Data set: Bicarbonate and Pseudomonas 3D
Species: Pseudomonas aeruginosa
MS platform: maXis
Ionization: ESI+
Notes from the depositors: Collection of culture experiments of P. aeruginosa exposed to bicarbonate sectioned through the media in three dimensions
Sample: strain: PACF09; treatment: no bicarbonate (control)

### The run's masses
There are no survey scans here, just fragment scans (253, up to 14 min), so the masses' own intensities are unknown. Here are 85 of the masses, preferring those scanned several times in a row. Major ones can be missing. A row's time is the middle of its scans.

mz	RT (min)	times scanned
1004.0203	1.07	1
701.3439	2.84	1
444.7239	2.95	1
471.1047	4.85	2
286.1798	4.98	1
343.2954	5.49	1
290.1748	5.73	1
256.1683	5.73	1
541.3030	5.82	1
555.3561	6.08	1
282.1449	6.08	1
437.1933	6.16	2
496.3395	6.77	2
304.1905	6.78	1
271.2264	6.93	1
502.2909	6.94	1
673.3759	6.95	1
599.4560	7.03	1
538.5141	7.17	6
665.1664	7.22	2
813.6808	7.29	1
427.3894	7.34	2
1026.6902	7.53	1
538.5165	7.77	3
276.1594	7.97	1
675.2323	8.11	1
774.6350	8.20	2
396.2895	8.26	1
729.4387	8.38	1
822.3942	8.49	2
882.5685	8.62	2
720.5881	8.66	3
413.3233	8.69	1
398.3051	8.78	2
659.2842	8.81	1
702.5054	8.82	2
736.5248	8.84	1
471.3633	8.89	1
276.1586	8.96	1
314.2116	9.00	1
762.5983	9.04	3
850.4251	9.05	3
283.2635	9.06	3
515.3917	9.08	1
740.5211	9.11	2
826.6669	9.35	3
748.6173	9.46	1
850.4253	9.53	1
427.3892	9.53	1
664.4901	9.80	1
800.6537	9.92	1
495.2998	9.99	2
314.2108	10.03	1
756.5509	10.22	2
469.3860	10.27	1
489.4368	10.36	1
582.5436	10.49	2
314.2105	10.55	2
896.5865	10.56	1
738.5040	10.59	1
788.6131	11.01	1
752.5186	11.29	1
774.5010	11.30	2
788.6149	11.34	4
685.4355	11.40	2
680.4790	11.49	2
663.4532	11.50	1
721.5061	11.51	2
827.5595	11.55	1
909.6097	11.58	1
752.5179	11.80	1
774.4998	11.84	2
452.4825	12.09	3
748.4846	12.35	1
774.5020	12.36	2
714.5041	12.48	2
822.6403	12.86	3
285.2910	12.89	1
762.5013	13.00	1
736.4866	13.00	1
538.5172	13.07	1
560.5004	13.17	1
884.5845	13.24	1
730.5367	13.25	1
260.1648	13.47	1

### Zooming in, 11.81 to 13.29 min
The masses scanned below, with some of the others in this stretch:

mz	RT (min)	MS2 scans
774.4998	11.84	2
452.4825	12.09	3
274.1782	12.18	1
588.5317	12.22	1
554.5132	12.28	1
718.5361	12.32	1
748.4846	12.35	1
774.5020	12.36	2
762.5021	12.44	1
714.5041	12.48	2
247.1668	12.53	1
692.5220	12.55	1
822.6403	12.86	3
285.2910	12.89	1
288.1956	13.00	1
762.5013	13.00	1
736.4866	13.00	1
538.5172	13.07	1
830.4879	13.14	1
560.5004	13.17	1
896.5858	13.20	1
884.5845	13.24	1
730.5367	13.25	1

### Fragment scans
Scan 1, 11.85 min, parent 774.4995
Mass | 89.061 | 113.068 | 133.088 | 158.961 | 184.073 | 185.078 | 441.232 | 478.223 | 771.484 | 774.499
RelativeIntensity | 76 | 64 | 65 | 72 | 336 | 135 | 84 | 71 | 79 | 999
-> Fragments with one fitting formula: 89.061 C4H9O2+. Often a marker: 89.061 (polyethylene glycol unit); isomers are possible.

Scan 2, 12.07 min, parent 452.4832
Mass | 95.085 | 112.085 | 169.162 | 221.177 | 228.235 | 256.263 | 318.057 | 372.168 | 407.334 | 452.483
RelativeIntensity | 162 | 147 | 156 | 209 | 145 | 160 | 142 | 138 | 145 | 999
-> Ion formula probably C30H62NO+. Some main peaks are unassigned, so the spectrum may be mixed.

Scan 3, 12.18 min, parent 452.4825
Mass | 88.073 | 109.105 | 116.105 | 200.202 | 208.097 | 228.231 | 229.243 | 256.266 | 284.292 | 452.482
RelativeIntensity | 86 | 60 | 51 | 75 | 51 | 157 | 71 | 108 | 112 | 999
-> Ion formula probably C30H62NO+.

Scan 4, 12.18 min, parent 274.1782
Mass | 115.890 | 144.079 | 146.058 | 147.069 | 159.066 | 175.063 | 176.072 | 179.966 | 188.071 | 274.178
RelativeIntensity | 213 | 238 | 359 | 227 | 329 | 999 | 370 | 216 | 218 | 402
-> Unassigned.

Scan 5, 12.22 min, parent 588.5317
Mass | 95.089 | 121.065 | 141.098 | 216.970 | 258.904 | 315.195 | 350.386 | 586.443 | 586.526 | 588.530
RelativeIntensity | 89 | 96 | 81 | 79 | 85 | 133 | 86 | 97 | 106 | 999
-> The ion is C36H71NNaO3+. Another ion of the same compound would help confirm this.

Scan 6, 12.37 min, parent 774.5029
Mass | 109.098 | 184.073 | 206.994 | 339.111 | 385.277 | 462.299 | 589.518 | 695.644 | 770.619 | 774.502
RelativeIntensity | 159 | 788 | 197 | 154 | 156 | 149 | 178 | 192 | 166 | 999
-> phosphatidylcholine; PC 36:8; C44H72NO8P; [M+H]+.
Peak assignments:
774.502 C44H73NO8P+ precursor
589.518 C38H69O4+
385.277 C28H35N+•
339.111 C19H17NO5+•
184.073 C5H15NO4P+

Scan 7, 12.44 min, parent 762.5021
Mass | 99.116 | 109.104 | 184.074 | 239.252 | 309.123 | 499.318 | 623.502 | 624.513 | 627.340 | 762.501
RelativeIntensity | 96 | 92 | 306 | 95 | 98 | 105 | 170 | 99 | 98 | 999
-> Fragments with one fitting formula: 99.116 C7H15+.

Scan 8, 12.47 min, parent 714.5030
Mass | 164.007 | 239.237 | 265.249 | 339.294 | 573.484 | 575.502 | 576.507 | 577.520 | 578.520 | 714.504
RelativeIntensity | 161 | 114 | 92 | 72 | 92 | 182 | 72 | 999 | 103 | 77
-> A weak lead: PE 32:0, C37H74NO8P, [M+Na]+. Another ion of the same compound would help confirm this. Confidence 0.55.
Peak assignments:
714.504 C37H74NNaO8P+ precursor
575.502 C35H68NaO4+
573.484 C35H66NaO4+
265.249 C16H34NaO+
239.237 C16H31O+
164.007 C2H8NNaO4P+

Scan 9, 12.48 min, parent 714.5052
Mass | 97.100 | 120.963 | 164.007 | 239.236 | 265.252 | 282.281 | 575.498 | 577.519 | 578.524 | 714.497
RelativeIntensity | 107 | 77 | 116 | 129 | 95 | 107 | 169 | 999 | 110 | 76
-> A weak lead: PE 32:0, C37H74NO8P, [M+Na]+. Another ion of the same compound would help confirm this. Confidence 0.56.
Peak assignments:
714.497 C37H74NNaO8P+ precursor
575.498 C35H68NaO4+
265.252 C18H33O+
239.236 C16H31O+
164.007 C2H8NNaO4P+
97.100 C7H13+

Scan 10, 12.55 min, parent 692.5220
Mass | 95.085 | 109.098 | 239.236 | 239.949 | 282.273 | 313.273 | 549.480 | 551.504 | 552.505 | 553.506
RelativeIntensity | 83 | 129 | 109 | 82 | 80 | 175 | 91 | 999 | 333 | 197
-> Elutes with scan 8, and the two masses fit one molecule, C37H74NO8P, as [M+Na]+ there and [M+H]+ here. [M+H]+ of PE 32:0, C37H74NO8P (rule-based lipid annotation). Only the total of carbons and double bonds is known.
Peak assignments:
551.504 C35H67O4+
313.273 C19H37O3+
239.236 C16H31O+
95.085 C7H11+

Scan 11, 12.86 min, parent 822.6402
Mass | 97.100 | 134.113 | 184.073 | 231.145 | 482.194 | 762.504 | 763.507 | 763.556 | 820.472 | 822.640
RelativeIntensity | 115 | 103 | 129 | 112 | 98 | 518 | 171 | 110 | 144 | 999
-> Fragments with one fitting formula: 97.100 C7H13+.

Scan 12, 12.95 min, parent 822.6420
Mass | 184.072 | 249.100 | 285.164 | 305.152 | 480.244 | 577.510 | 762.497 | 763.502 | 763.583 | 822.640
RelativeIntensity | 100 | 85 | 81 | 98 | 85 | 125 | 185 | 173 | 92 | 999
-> Level 3: PC O-40:5 | C48H88NO7P | [M+H]+.
Peak assignments:
822.640 C48H89NO7P+ precursor
763.583 C45H82NO6P+•
285.164 C22H21+
249.100 C13H15NO4+•
184.072 C5H15NO4P+

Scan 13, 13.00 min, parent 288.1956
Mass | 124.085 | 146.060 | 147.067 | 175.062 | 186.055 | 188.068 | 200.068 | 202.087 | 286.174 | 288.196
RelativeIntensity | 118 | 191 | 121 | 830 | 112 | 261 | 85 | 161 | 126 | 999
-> The ion is C18H26NO2+. Confidence 0.98. Class: Quinolines and derivatives.
Peak assignments:
288.196 C18H26NO2+ precursor
202.087 C12H12NO2+ (loss of C6H14)
175.062 C10H9NO2+•
147.067 C9H9NO+•
146.060 C9H8NO+

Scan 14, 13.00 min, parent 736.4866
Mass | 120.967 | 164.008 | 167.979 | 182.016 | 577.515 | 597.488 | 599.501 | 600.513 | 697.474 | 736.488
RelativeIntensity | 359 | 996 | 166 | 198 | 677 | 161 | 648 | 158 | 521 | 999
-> A weak lead: PE 34:3, C39H72NO8P, [M+Na]+. Confidence 0.57.
Peak assignments:
736.488 C39H72NNaO8P+ precursor
600.513 C35H71NO4P+
599.501 C37H68NaO4+
164.008 C2H8NNaO4P+
120.967 C2H2O4P+

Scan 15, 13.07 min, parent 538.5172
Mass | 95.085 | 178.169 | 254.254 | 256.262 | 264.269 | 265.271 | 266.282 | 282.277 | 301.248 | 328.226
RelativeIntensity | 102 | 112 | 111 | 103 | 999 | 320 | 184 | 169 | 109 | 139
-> Cer 18:1;O2/16:0, C34H67NO3, [M+H]+; ceramide by its class-specific fragments.
Peak assignments:
282.277 C18H36NO+
266.282 C18H36N+
264.269 C18H34N+
256.262 C16H34NO+
95.085 C7H11+

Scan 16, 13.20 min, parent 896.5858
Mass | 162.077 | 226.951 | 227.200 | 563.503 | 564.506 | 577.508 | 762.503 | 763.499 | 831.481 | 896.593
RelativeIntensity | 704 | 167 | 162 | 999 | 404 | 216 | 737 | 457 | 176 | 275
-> No confident match or formula.

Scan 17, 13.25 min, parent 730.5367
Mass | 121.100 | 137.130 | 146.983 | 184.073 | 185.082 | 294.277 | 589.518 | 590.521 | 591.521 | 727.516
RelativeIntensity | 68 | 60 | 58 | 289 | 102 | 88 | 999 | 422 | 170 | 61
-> The ion is C40H77NO8P+. Confidence 0.99. Class: Glycerophospholipids.
Peak assignments:
589.518 C38H69O4+
294.277 C19H36NO+
184.073 C5H15NO4P+
146.983 C4H4O4P+
121.100 C9H13+

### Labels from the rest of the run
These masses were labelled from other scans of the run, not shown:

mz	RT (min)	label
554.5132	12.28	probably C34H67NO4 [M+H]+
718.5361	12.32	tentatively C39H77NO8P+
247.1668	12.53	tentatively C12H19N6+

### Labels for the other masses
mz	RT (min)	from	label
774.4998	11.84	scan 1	unlabelled
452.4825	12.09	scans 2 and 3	tentatively C30H62NO+ (the spectrum may be mixed)
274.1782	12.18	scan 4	unlabelled
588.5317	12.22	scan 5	probably C36H71NNaO3+
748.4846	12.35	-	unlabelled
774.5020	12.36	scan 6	PC 36:8, C44H72NO8P [M+H]+
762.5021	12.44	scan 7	unlabelled
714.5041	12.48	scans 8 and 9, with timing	probably [M+Na]+ of the molecule that gives 692.5220 (PE 32:0)
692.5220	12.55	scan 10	PE 32:0, C37H74NO8P [M+H]+
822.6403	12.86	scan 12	PC O-40:5, C48H88NO7P [M+H]+
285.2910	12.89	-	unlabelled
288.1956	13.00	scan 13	C18H26NO2+
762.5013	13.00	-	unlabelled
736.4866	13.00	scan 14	tentatively PE 34:3, C39H72NO8P [M+Na]+
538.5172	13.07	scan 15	Cer 18:1;O2/16:0, C34H67NO3 [M+H]+
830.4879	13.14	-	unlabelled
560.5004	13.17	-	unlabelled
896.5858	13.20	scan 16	unlabelled
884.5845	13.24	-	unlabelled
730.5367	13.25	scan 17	C40H77NO8P+

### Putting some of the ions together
- At 12.55 min, 2 masses probably come from one molecule, PE 32:0 (C37H74NO8P): 692.5220 [M+H]+ and 714.5041 [M+Na]+.